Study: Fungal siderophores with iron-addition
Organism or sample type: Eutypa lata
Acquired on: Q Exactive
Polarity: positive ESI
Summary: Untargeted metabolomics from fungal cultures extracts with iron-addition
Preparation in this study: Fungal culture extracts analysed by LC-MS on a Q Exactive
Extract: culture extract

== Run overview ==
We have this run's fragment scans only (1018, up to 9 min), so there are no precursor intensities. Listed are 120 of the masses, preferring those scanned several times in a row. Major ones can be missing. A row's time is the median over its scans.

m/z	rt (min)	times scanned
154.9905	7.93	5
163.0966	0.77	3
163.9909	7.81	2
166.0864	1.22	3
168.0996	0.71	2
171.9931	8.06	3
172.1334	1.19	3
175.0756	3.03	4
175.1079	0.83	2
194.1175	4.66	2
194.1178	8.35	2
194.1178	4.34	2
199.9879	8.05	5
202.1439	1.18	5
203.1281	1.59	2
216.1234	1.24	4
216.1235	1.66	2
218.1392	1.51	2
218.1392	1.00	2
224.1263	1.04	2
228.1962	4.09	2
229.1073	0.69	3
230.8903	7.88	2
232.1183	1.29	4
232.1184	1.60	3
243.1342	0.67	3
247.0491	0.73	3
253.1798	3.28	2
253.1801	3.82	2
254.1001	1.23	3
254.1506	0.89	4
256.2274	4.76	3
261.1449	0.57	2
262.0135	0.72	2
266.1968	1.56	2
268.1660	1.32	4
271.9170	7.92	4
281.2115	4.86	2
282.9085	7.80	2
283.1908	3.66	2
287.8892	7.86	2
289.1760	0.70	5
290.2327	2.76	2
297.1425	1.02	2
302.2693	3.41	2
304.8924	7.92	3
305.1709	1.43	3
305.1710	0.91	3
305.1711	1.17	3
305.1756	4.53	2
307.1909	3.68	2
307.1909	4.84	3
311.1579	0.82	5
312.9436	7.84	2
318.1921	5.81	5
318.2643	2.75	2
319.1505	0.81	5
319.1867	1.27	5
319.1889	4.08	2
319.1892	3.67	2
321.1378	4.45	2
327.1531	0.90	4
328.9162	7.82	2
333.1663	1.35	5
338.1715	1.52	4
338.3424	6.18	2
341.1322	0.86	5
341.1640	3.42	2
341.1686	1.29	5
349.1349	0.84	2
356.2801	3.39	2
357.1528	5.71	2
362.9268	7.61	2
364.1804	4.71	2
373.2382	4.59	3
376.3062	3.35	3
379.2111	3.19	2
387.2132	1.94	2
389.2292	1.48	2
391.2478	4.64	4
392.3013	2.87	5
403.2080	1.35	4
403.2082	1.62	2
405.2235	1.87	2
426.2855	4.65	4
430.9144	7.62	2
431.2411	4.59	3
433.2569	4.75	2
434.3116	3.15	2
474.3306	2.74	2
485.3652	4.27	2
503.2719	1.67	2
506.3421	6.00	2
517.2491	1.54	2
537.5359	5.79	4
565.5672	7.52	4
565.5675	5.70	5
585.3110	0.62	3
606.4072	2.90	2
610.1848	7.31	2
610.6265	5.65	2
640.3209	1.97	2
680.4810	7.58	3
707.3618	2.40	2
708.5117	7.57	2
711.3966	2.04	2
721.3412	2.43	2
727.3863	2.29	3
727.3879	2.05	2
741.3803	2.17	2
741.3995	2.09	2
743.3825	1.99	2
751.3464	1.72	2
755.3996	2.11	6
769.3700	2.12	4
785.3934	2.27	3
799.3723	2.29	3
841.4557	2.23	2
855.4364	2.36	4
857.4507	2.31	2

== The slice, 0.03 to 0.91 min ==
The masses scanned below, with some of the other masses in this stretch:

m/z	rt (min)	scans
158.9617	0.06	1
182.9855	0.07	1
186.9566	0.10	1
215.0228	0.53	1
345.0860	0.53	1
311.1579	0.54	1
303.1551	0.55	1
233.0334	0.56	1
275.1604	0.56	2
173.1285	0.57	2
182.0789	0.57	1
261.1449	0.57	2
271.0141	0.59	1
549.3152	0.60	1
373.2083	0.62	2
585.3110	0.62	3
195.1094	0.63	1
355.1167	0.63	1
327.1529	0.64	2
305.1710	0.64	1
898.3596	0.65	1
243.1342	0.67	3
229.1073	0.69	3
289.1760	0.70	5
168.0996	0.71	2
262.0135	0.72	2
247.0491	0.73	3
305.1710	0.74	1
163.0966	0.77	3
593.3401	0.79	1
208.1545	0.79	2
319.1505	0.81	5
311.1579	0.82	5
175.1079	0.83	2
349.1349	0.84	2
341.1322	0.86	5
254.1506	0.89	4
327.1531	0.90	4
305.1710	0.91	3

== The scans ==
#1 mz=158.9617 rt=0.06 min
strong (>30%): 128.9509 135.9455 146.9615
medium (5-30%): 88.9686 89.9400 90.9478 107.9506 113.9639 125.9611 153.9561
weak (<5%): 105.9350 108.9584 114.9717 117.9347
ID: Likely salt cluster ion.

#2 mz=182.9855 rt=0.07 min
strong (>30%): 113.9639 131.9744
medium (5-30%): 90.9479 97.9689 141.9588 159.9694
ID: Likely inorganic or metal-containing ion.

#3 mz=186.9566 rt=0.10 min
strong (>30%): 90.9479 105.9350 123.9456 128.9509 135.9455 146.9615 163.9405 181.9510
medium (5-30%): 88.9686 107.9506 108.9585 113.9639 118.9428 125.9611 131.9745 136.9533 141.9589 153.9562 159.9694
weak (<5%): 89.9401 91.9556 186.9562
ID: Likely inorganic or metal-containing ion.

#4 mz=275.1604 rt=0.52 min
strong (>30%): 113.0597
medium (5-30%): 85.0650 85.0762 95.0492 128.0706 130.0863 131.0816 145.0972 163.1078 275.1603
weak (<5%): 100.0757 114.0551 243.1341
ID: Ion C12H23N2O5+, likely [M+H]+ of C12H22N2O5; structure open. Likely class: Carboxylic acids and derivatives.
Annotated peaks:
- 275.1603: precursor
- 243.1341: C11H19N2O4+ loss of CH4O
- 163.1078: C6H15N2O3+
- 145.0972: C6H13N2O2+
- 131.0816: C5H11N2O2+
- 130.0863: C6H12NO2+
- 128.0706: C6H10NO2+
- 113.0597: C6H9O2+
- 100.0757: C5H10NO+
- 95.0492: C6H7O+
- 85.0762: C4H9N2+
- 85.0650: C5H9O+
Chance of each structure for C12H22N2O5 [M+H]+:
- COC(=O)C(N)CCCN(O)C(=O)C=C(C)CCO (in silico), p=0.19
- not listed, p=0.81

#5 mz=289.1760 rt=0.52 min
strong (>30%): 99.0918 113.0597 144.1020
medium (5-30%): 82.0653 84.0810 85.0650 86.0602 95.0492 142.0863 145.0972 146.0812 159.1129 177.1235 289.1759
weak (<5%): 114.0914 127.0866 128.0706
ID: Ion C13H25N2O5+, likely [M+H]+ of C13H24N2O5; structure open.
Annotated peaks:
- 289.1759: precursor
- 177.1235: C7H17N2O3+
- 159.1129: C7H15N2O2+
- 146.0812: C6H12NO3+
- 145.0972: C6H13N2O2+
- 144.1020: C7H14NO2+
- 142.0863: C7H12NO2+
- 128.0706: C6H10NO2+
- 113.0597: C6H9O2+
- 99.0918: C5H11N2+
- 95.0492: C6H7O+
- 86.0602: C4H8NO+
- 85.0650: C5H9O+
- 84.0810: C5H10N+
- 82.0653: C5H8N+
Chance of each structure for C13H24N2O5 [M+H]+:
- CNC(CCCN(O)C(=O)C=C(C)CCO)C(=O)OC (in silico), p=0.22
- not listed, p=0.78

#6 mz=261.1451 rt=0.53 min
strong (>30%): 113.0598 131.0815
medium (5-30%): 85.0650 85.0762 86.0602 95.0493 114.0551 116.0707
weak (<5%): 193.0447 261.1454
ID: Likely CC(=CC(=O)N(O)CCCC(N)C(=O)O)CCO (C11H20N2O5, [M+H]+). Likely class: Carboxylic acids and derivatives.
Annotated peaks:
- 261.1454: precursor
- 131.0815: C5H11N2O2+
- 116.0707: C5H10NO2+
- 114.0551: C5H8NO2+
- 113.0598: C6H9O2+
- 95.0493: C6H7O+
- 86.0602: C4H8NO+
- 85.0762: C4H9N2+
- 85.0650: C5H9O+
Chance of each structure for C11H20N2O5 [M+H]+:
- CC(=CC(=O)N(O)CCCC(N)C(=O)O)CCO, p=0.74
- not listed, p=0.26

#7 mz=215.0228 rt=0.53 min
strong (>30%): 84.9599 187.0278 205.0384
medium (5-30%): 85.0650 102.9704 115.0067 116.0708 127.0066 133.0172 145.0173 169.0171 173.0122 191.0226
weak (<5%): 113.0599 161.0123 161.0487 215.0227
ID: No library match. No formula scored well. Precursor loses CO to 187.0278, C2H2O to 173.0122, CH2O2 to 169.0171.

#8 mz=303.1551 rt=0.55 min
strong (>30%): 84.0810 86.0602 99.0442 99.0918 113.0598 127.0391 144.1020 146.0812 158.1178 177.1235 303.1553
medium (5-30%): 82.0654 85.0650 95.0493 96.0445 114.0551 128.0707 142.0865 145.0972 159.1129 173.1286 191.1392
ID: Ion formula probably C13H23N2O6+. This spectrum alone may not be enough to confirm it.
Annotated peaks:
- 303.1553: precursor
- 191.1392: C8H19N2O3+
- 177.1235: C7H17N2O3+
- 173.1286: C8H17N2O2+
- 159.1129: C7H15N2O2+
- 158.1178: C8H16NO2+
- 146.0812: C6H12NO3+
- 145.0972: C6H13N2O2+
- 144.1020: C7H14NO2+
- 142.0865: C7H12NO2+
- 128.0707: C6H10NO2+
- 127.0391: C6H7O3+
- 114.0551: C5H8NO2+
- 113.0598: C6H9O2+
- 99.0918: C5H11N2+
- 99.0442: C5H7O2+
- 96.0445: C5H6NO+
- 95.0493: C6H7O+
- 86.0602: C4H8NO+
- 85.0650: C5H9O+
- 84.0810: C5H10N+
- 82.0654: C5H8N+

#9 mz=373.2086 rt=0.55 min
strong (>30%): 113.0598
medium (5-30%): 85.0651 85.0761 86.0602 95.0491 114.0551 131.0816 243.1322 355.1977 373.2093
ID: Ion C16H29N4O6+, likely [M+H]+ of C16H28N4O6; structure open.
Annotated peaks:
- 373.2093: precursor
- 355.1977: C16H27N4O5+ loss of H2O
- 131.0816: C5H11N2O2+
- 114.0551: C5H8NO2+
- 113.0598: C6H9O2+
- 95.0491: C6H7O+
- 86.0602: C4H8NO+
- 85.0761: C4H9N2+
- 85.0651: C5H9O+
Chance of each structure for C16H28N4O6 [M+H]+:
- CC(=CC(=O)N(O)CCCC(N)C(=O)NC1CCCN(O)C1=O)CCO (in silico), p=0.18
- CC(=CC(=O)N(O)CCCC1NC(=O)C(CCCNO)NC1=O)CCO (in silico), p=0.04
- not listed, p=0.78

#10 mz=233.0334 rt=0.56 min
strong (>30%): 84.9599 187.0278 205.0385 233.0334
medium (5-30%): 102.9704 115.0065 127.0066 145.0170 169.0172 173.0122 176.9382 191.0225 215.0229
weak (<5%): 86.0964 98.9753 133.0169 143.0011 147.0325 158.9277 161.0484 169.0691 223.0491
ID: Likely calcium adduct ion: CaC8H12NO3Na+.

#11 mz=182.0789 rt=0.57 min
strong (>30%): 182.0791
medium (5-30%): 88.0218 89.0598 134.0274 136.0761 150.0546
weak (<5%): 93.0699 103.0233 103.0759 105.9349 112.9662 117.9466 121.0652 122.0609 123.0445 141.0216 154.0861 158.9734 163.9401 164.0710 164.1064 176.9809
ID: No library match. No formula scored well. Low-mass fragments fit 103.0759 C5H11O2+, 89.0598 C4H9O2+. Commonly read as 89.0598 (polyethylene glycol unit), though other structures fit.

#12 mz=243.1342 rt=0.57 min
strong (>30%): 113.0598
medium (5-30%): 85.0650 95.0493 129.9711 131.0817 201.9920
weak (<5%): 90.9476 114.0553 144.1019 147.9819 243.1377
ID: The ion is C11H19N2O4+.
Annotated peaks:
- 144.1019: C7H14NO2+ loss of C4H5NO2
- 131.0817: C5H11N2O2+
- 113.0598: C6H9O2+
- 95.0493: C6H7O+
- 85.0650: C5H9O+

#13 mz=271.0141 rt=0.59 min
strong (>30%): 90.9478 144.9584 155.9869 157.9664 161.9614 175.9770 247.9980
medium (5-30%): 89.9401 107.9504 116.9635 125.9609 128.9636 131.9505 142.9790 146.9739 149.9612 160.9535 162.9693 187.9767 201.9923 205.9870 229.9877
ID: Likely inorganic or metal-containing ion.

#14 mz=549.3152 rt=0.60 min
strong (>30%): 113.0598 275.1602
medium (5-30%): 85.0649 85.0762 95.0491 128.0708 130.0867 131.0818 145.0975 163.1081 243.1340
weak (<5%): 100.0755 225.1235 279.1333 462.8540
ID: The ion at 275.1602 would be the monomer if this is a proton-bound dimer. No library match. No formula scored well. Low-mass fragments fit 163.1081 C6H15N2O3+, 145.0975 C6H13N2O2+, 131.0818 C5H11N2O2+, 130.0867 C6H12NO2+, 128.0708 C6H10NO2+, 113.0598 C6H9O2+, 95.0491 C6H7O+, 85.0762 C4H9N2+, 85.0649 C5H9O+.

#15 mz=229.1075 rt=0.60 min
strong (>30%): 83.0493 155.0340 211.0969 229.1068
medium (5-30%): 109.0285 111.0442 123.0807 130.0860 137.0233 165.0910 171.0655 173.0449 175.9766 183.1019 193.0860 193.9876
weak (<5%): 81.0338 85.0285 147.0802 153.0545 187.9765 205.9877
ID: Ion C11H17O5+, likely [M+H]+ of C11H16O5; structure open.
Annotated peaks:
- 229.1068: precursor
- 211.0969: C11H15O4+ loss of H2O
- 193.0860: C11H13O3+ loss of 2 H2O
- 183.1019: C10H15O3+ loss of CH2O2
- 173.0449: C7H9O5+ loss of C4H8
- 171.0655: C8H11O4+ loss of C3H6O
- 165.0910: C10H13O2+ loss of CH2O2 + H2O
- 155.0340: C7H7O4+ loss of C4H10O
- 153.0545: C8H9O3+ loss of C3H8O2
- 147.0802: C10H11O+
- 123.0807: C8H11O+
- 111.0442: C6H7O2+
- 109.0285: C6H5O2+
- 83.0493: C5H7O+
Chance of each structure for C11H16O5 [M+H]+:
- CC1(C)CC(=O)C2=C(CC(O)C(O)C2O)O1 (in silico), p=0.09
- CC1(C)CC(=O)C2=C(O1)C(O)C(O)C(O)C2 (in silico), p=0.03
- not listed, p=0.88

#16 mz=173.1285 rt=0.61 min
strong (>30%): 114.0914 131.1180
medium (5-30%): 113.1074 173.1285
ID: Likely N-(4-acetamidobutyl)acetamide, CC(=O)NCCCCNC(C)=O (C8H16N2O2, [M+H]+). Likely class: Carboxylic acids and derivatives.
Annotated peaks:
- 173.1285: precursor
- 131.1180: C6H15N2O+ loss of C2H2O
- 114.0914: C6H12NO+ loss of C2H5NO
- 113.1074: C6H13N2+ loss of C2H4O2
Chance of each structure for C8H16N2O2 [M+H]+:
- N-(4-acetamidobutyl)acetamide, CC(=O)NCCCCNC(C)=O, p=0.77
- not listed, p=0.23

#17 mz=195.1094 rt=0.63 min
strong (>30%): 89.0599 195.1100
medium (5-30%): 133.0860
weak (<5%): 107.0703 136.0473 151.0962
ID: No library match. Tentative formulas, best first: C5H15N4O4+ 0.11. Low-mass fragments fit 133.0860 C6H13O3+, 89.0599 C4H9O2+. Commonly read as 133.0860 (polyethylene glycol unit), 89.0599 (polyethylene glycol unit), though other structures fit.

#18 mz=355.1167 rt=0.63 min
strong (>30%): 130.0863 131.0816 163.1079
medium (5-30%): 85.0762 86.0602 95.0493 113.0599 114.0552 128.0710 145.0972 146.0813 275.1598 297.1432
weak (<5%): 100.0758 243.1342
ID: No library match. Tentative formulas, best first: C12H23N2O8S+ 0.08. Precursor loses SO3 to 275.1598. Low-mass fragments fit 163.1079 C6H15N2O3+, 146.0813 C6H12NO3+, 145.0972 C6H13N2O2+, 131.0816 C5H11N2O2+, 130.0863 C6H12NO2+, 128.0710 C6H10NO2+, 114.0552 C5H8NO2+, 113.0599 C6H9O2+, 95.0493 C6H7O+, 86.0602 C4H8NO+, 85.0762 C4H9N2+.

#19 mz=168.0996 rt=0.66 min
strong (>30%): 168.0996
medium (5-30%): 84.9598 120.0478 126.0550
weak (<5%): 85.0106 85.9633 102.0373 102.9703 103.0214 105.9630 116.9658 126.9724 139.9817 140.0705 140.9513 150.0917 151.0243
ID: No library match. No formula scored well.

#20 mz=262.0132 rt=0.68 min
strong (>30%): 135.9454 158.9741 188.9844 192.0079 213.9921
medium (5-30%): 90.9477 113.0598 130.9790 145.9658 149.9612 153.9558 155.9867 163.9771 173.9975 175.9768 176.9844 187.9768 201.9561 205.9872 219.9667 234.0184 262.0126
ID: Likely inorganic or metal-containing ion.

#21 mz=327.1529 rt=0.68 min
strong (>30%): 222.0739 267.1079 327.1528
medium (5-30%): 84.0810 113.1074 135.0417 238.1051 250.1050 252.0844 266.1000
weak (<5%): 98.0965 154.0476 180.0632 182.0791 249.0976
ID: Ion formula probably C13H24N2NaO6+.
Annotated peaks:
- 327.1528: precursor
- 266.1000: C11H17NNaO5+ loss of C2H7NO
- 252.0844: C10H15NNaO5+ loss of C3H9NO
- 250.1050: C11H17NNaO4+ loss of C2H7NO2
- 238.1051: C10H17NNaO4+ loss of C3H7NO2
- 222.0739: C9H13NNaO4+
- 182.0791: C7H13NNaO3+
- 135.0417: C6H8NaO2+
- 113.1074: C6H13N2+
- 98.0965: C6H12N+
- 84.0810: C5H10N+
Chance of each structure for C13H24N2O6 [M+Na]+:
- CC(=CC(=O)N(O)CCCC(C(=O)O)[N+](C)(C)[O-])CCO (in silico), p=0.15
- not listed, p=0.85

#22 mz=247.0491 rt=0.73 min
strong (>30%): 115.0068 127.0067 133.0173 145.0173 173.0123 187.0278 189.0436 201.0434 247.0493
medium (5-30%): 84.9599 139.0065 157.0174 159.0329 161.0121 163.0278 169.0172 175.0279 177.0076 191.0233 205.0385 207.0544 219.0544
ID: Likely calcium adduct ion: CaC8H15O6+.

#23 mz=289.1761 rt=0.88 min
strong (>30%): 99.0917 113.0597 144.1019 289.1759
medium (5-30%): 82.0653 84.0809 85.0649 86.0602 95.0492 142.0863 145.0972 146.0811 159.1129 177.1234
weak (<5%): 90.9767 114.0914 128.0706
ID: Ion C13H25N2O5+, likely [M+H]+ of C13H24N2O5; structure open.
Annotated peaks:
- 289.1759: precursor
- 177.1234: C7H17N2O3+
- 159.1129: C7H15N2O2+
- 146.0811: C6H12NO3+
- 145.0972: C6H13N2O2+
- 144.1019: C7H14NO2+
- 142.0863: C7H12NO2+
- 113.0597: C6H9O2+
- 99.0917: C5H11N2+
- 95.0492: C6H7O+
- 86.0602: C4H8NO+
- 85.0649: C5H9O+
- 84.0809: C5H10N+
- 82.0653: C5H8N+
Chance of each structure for C13H24N2O5 [M+H]+:
- CNC(CCCN(O)C(=O)C=C(C)CCO)C(=O)OC (in silico), p=0.22
- not listed, p=0.78

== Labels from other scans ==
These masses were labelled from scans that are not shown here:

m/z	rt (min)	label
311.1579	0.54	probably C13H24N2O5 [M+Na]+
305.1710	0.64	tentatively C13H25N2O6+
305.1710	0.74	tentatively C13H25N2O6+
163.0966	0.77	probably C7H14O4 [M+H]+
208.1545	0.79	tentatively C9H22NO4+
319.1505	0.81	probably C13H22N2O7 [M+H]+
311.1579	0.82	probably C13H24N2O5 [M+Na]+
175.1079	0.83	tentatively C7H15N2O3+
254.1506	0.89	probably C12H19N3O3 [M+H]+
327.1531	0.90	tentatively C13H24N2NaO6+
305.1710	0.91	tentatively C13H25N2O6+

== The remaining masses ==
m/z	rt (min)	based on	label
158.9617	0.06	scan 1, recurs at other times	probably a salt cluster ion (perhaps background, or a peak's tail)
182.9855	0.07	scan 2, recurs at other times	probably an inorganic or metal-containing ion (perhaps background, or a peak's tail)
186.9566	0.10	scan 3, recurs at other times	probably an inorganic or metal-containing ion (perhaps background, or a peak's tail)
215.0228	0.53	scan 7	unlabelled
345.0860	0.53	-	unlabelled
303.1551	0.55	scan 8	tentatively C13H23N2O6+
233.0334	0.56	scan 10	probably a calcium adduct ion
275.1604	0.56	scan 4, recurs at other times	probably C12H22N2O5 [M+H]+ (perhaps background, or a peak's tail)
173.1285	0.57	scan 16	likely N-(4-acetamidobutyl)acetamide, C8H16N2O2 [M+H]+
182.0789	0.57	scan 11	unlabelled
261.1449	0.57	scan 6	likely CC(=CC(=O)N(O)CCCC(N)C(=O)O)CCO, C11H20N2O5 [M+H]+
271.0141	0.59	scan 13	probably an inorganic or metal-containing ion
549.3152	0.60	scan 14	unlabelled
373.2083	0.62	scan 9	probably C16H28N4O6 [M+H]+
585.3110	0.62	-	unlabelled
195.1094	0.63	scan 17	unlabelled
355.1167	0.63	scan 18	unlabelled
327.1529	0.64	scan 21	tentatively C13H24N2NaO6+
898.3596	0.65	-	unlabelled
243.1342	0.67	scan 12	C11H19N2O4+
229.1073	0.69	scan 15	probably C11H16O5 [M+H]+
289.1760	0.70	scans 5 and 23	probably C13H24N2O5 [M+H]+
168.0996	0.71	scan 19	unlabelled
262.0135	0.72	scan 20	probably an inorganic or metal-containing ion
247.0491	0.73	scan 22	probably a calcium adduct ion
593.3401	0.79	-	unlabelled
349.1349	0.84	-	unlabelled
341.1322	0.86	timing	probably [M+Na]+ of the molecule that gives 319.1505 (C13H22N2O7)

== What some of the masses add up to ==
- At 0.81 min, 2 masses probably come from one molecule, C13H22N2O7: 319.1505 [M+H]+ and 341.1322 [M+Na]+.